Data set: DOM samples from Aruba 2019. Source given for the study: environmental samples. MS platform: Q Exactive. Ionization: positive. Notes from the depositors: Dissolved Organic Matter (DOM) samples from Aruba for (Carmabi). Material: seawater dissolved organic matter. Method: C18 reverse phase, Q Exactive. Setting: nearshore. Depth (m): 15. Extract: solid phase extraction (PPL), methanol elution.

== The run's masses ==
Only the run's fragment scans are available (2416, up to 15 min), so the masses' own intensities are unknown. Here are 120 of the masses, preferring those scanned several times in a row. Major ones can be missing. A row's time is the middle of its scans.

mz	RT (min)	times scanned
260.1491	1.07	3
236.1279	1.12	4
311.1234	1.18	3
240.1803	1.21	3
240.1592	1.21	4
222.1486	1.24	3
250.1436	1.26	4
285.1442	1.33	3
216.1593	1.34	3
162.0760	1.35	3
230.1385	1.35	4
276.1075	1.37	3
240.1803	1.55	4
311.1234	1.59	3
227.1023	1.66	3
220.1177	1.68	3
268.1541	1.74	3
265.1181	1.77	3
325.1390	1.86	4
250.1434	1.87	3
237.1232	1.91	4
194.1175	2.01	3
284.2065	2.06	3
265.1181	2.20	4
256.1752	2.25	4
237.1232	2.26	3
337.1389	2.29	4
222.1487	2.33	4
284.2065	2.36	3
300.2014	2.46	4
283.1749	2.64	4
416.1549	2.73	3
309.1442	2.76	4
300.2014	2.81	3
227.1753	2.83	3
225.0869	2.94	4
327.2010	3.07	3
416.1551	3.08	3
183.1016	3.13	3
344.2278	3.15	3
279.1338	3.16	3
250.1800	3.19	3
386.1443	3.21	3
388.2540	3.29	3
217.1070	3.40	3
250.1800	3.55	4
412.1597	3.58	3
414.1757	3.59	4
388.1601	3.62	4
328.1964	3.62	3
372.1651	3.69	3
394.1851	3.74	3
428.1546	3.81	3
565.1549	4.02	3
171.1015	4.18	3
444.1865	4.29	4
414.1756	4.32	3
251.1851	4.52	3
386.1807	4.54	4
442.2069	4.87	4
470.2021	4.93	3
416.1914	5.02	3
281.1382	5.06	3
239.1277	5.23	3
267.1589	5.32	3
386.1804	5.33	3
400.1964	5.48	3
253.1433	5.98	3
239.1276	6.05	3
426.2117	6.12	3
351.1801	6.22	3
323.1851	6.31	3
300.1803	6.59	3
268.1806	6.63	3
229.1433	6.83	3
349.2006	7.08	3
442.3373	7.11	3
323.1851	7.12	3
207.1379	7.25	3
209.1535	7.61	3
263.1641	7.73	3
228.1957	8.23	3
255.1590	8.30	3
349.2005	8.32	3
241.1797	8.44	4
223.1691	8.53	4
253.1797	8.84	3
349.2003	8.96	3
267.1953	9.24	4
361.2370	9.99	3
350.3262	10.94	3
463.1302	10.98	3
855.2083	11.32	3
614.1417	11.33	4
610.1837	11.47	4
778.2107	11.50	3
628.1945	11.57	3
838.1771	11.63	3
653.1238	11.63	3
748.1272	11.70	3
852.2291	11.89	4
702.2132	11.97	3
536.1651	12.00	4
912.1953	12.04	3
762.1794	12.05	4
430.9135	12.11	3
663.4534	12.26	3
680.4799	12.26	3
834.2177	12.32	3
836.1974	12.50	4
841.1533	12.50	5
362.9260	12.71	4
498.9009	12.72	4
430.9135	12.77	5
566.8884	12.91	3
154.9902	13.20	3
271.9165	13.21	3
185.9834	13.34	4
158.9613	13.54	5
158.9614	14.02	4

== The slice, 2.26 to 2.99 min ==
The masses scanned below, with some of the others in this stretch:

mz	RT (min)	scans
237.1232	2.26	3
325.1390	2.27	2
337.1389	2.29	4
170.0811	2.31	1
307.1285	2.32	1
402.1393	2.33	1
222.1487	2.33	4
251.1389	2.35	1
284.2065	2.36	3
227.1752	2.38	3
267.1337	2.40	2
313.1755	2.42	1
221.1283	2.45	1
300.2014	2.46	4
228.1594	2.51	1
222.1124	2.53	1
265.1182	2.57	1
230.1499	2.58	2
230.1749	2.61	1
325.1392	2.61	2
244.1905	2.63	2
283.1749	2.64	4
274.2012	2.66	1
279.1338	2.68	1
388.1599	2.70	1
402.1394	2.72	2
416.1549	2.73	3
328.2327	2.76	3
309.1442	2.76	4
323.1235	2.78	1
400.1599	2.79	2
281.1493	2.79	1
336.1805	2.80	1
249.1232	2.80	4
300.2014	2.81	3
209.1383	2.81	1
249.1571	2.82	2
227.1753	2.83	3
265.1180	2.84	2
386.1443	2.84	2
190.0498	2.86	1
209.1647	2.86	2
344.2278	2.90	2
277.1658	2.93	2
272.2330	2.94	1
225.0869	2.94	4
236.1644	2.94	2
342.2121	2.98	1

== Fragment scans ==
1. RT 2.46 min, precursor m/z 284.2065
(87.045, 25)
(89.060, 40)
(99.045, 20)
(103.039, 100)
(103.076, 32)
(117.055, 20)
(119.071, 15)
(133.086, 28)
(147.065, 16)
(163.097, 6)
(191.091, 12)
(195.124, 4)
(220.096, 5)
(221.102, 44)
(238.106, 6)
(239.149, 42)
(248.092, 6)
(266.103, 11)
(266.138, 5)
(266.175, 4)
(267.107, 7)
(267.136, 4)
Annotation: Neutral losses: C2H7N to 239.149. Fragment formulas: 239.149 C10H23O6+, 103.039 C4H7O3+. Likely formula C12H26O6 ([M+NH4]+, ion C12H30NO6+). (p = 0.89)

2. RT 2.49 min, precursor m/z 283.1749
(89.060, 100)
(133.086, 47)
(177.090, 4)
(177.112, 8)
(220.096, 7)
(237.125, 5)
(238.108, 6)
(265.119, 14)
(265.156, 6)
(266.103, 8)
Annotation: By mass alone: 133.086 C6H13O3+, 89.060 C4H9O2+. Possible markers: 133.086 (polyethylene glycol unit), 89.060 (polyethylene glycol unit). Ranked ion formulas (unconfirmed): C12H27O7+ 0.40. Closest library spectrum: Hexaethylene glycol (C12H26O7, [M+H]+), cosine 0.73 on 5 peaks; too weak to name it.

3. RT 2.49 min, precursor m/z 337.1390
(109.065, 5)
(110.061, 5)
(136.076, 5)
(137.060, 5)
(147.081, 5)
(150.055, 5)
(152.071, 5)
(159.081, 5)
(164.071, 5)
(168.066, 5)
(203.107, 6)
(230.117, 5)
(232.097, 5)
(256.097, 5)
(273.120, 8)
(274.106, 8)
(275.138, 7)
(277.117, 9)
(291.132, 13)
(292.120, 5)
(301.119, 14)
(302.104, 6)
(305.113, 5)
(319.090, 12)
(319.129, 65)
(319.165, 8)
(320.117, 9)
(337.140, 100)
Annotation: Neutral losses: H2O to 319.129, 2 H2O to 301.119. Likely formula C16H20N2O6 ([M+H]+, ion C16H21N2O6+). (p = 0.75)

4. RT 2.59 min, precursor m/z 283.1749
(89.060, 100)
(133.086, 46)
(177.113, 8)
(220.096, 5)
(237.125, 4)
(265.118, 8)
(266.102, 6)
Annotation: Likely Hexaethylene glycol, OCCOCCOCCOCCOCCOCCO (C12H26O7, [M+H]+). (p = 0.82).
Ranked candidates for C12H26O7 [M+H]+: Hexaethylene glycol, OCCOCCOCCOCCOCCOCCO, p=0.82; not listed, p=0.18

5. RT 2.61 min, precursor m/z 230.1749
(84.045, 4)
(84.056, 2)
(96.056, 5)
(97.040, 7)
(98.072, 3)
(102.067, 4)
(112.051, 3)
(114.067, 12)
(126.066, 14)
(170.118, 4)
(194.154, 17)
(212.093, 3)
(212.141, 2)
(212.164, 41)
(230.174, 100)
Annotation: Neutral losses: H2O to 212.164, 2 H2O to 194.154. Assigned ions: 212.164 C12H22NO2+, 194.154 C12H20NO+, 170.118 C9H16NO2+, 84.045 C4H6NO+. Likely formula C12H23NO3 ([M+H]+, ion C12H24NO3+). (p = 0.72).
Ranked candidates for C12H23NO3 [M+H]+: 7-butyl-1,2,3,5,6,7,8,8a-octahydroindolizine-1,2,8-triol, CCCCC1CCN2CC(O)C(O)C2C1O, p=0.05; CC1NC(CCCCCC(=O)O)CCC1O, p=0.03; CC(C)CC1CCN2CC(O)C(O)C2C1O, p=0.03; not listed, p=0.89

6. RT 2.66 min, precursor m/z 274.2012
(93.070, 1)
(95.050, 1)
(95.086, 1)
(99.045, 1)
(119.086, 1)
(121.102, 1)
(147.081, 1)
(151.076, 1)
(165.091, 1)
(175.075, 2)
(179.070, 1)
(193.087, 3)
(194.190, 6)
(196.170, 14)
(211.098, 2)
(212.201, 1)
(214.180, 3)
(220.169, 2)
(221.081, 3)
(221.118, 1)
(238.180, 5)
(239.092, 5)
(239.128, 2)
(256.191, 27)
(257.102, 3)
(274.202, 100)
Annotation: Neutral losses: H2O to 256.191, 2 H2O to 238.180, C2H4O2 to 214.180. Likely formula C14H27NO4 ([M+H]+, ion C14H28NO4+). (p = 0.87)

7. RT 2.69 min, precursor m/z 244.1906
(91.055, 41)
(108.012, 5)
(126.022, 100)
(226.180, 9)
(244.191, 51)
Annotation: Assigned product ions: 226.180 C13H24NO2+, 91.055 C7H7+. Ion formula probably C13H26NO3+. Much of the strong signal is not assigned to this ion.

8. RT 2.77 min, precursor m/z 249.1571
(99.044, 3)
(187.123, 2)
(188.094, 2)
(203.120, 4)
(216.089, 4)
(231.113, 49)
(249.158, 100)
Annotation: Ion formula C12H22N2NaO2+; adduct and structure open. This ion alone may not settle the call.

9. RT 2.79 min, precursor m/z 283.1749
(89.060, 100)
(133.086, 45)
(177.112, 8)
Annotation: [M+H]+ of Hexaethylene glycol (C12H26O7); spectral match. OCCOCCOCCOCCOCCOCCO Isomers are not excluded.

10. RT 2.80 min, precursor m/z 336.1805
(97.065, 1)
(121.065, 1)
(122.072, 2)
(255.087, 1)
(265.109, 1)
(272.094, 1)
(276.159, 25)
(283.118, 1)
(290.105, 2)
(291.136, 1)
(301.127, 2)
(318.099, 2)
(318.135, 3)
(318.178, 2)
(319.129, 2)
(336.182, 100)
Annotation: Neutral losses: C2H4O2 to 276.159. Fragments: 276.159 C16H22NO3+, 121.065 C8H9O+, 97.065 C6H9O+. Likely formula C18H25NO5 ([M+H]+, ion C18H26NO5+). (p = 0.77)

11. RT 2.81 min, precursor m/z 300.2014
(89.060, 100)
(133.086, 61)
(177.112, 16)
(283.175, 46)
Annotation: Assigned ions: 283.175 C12H27O7+, 133.086 C6H13O3+, 89.060 C4H9O2+. C12H26O7, seen as [M+NH4]+; assigned to Hexaethylene glycol, OCCOCCOCCOCCOCCOCCO. (p = 0.95).
Ranked candidates for C12H26O7 [M+NH4]+: Hexaethylene glycol, OCCOCCOCCOCCOCCOCCO, p=0.95; not listed, p=0.05

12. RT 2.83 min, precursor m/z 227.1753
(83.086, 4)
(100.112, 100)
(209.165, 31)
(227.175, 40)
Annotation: Ion formula C12H23N2O2+; adduct and structure open. (p = 1.00)

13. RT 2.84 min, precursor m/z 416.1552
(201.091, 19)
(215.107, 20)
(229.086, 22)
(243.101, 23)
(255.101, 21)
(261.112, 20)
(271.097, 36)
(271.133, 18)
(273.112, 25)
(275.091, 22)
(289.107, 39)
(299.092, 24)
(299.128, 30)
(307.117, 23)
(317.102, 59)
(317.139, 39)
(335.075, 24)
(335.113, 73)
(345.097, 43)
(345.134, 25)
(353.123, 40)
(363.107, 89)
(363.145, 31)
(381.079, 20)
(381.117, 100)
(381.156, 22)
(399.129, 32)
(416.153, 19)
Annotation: Neutral losses: NH3 to 399.129. Likely formula C18H22O10 ([M+NH4]+, ion C18H26NO10+). (p = 0.97)

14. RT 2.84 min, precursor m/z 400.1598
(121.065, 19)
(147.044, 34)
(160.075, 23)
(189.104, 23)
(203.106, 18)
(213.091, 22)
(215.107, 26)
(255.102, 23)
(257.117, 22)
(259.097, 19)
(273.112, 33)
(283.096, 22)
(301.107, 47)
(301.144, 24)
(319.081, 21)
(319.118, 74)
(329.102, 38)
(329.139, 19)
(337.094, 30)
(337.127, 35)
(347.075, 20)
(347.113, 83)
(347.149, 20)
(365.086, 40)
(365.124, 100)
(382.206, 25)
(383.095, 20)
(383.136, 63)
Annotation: Ion formula C18H26NO9+; adduct and structure open. (p = 1.00)

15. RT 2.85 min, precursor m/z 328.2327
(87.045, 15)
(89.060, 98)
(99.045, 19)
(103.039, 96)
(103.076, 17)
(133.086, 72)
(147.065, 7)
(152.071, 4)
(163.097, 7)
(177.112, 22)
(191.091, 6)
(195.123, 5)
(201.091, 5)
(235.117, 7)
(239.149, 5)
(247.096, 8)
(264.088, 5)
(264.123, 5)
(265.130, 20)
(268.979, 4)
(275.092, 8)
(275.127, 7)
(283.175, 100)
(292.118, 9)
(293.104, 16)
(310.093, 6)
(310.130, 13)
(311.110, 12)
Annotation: Peaks explained: 283.175 C12H27O7+, 103.039 C4H7O3+, 89.060 C4H9O2+. Likely formula C14H30O7 ([M+NH4]+, ion C14H34NO7+). (p = 0.92)

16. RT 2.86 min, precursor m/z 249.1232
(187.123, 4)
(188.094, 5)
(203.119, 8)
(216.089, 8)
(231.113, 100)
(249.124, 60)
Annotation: Likely formula C13H16N2O3 ([M+H]+, ion C13H17N2O3+). (p = 0.73).
Ranked candidates for C13H16N2O3 [M+H]+: CC1=C(N2CC2)C(=O)C(CCO)=C(N2CC2)C1=O, p=0.07; Cc1c(CO)c2c(n1C)C(=O)C=C(N(C)C)C2=O, p=0.07; not listed, p=0.86

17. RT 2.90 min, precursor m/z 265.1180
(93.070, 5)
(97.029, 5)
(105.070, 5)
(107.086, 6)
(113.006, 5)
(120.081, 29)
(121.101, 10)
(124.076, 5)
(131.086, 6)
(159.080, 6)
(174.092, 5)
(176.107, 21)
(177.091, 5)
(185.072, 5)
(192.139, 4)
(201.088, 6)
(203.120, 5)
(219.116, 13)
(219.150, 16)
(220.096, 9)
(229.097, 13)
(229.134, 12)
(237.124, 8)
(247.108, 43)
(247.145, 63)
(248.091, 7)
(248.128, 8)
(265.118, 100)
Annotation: Neutral losses: H2O to 247.108, CO to 237.124, 2 H2O to 229.097, CH3NO to 220.096. Ion formula probably C13H17N2O4+. A better scan would help confirm this. (p = 0.74)

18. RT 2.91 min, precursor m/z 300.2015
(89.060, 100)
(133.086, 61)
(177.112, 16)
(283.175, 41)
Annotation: C12H26O7, seen as [M+NH4]+; assigned to Hexaethylene glycol, OCCOCCOCCOCCOCCOCCO. (p = 0.95).
Ranked candidates for C12H26O7 [M+NH4]+: Hexaethylene glycol, OCCOCCOCCOCCOCCOCCO, p=0.95; not listed, p=0.05

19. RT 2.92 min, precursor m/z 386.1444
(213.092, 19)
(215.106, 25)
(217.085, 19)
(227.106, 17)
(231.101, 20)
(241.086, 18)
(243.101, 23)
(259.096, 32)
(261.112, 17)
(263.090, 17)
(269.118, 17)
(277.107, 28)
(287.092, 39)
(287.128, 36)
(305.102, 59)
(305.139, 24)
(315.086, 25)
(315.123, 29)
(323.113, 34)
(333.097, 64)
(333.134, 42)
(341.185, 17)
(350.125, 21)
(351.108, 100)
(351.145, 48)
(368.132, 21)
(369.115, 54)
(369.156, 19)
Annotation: Fragment formulas: 351.108 C17H19O8+, 333.097 C17H17O7+, 323.113 C16H19O7+, 305.102 C16H17O6+, 287.092 C16H15O5+, 259.096 C15H15O4+. Ion formula C17H24NO9+; adduct and structure open. (p = 1.00)

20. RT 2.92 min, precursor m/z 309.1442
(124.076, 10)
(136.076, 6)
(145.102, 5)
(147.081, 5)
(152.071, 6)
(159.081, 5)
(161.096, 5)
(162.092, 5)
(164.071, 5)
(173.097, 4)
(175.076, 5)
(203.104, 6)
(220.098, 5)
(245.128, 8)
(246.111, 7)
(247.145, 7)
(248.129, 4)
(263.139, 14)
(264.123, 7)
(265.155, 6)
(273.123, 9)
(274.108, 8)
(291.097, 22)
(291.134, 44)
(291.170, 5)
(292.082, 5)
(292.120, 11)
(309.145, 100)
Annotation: Fragment formulas: 291.134 C15H19N2O4+, 274.108 C15H16NO4+, 263.139 C14H19N2O3+, 247.145 C14H19N2O2+, 245.128 C14H17N2O2+, 124.076 C7H10NO+. Ion formula C15H21N2O5+; adduct and structure open. (p = 0.99)

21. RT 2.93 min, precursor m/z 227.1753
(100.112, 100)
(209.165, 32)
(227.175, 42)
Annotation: Ion formula C12H23N2O2+; adduct and structure open. (p = 1.00)

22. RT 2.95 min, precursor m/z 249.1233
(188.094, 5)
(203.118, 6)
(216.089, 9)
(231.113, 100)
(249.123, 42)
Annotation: Likely formula C13H16N2O3 ([M+H]+, ion C13H17N2O3+). (p = 0.90).
Ranked candidates for C13H16N2O3 [M+H]+: Cc1c(N)c(O)c2c(C)c3n(c2c1O)CCC3O, p=0.05; Cc1c(CO)c2c(n1C)C(=O)C=C(N(C)C)C2=O, p=0.05; CC1=C(N2CC2)C(=O)C(CCO)=C(N2CC2)C1=O, p=0.03; not listed, p=0.87

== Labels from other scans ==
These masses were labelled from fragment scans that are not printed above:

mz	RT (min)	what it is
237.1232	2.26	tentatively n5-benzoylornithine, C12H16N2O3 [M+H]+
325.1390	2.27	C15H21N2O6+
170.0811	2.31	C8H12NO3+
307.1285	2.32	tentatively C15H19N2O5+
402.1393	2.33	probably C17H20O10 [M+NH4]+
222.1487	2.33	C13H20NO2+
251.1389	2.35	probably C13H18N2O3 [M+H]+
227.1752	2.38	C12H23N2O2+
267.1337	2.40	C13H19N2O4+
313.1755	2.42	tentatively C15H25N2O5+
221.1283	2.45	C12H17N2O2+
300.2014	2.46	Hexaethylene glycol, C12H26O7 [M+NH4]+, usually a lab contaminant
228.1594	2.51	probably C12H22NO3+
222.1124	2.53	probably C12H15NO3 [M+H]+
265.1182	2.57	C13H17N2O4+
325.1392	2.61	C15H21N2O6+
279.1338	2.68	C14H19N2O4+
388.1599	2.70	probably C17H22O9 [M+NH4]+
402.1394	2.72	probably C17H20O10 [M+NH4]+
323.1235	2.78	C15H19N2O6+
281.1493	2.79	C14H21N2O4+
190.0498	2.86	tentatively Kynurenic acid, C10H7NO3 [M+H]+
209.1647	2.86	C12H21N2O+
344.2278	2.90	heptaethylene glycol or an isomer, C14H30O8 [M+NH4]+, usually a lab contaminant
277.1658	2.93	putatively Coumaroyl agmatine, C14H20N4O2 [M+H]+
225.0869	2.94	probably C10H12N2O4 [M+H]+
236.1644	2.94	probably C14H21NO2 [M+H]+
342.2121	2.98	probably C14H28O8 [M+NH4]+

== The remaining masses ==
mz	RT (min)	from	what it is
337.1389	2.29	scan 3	probably C16H20N2O6 [M+H]+
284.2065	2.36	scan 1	probably C12H26O6 [M+NH4]+
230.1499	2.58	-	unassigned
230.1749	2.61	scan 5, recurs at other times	probably C12H23NO3 [M+H]+ (perhaps background, or a peak's tail)
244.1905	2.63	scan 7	tentatively C13H26NO3+ (the spectrum may be mixed)
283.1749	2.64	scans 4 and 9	likely Hexaethylene glycol, C12H26O7 [M+H]+, usually a lab contaminant
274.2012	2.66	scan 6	probably C14H27NO4 [M+H]+
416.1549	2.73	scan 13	probably C18H22O10 [M+NH4]+
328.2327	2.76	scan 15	probably C14H30O7 [M+NH4]+
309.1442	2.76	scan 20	C15H21N2O5+
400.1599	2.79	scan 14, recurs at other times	C18H26NO9+ (perhaps background, or a peak's tail)
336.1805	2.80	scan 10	probably C18H25NO5 [M+H]+
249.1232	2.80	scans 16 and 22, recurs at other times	probably C13H16N2O3 [M+H]+ (perhaps background, or a peak's tail)
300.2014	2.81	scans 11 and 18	Hexaethylene glycol, C12H26O7 [M+NH4]+, usually a lab contaminant
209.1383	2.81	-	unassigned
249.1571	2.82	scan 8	probably C12H22N2NaO2+
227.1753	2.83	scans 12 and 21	C12H23N2O2+
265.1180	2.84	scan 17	tentatively C13H17N2O4+
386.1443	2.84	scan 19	C17H24NO9+
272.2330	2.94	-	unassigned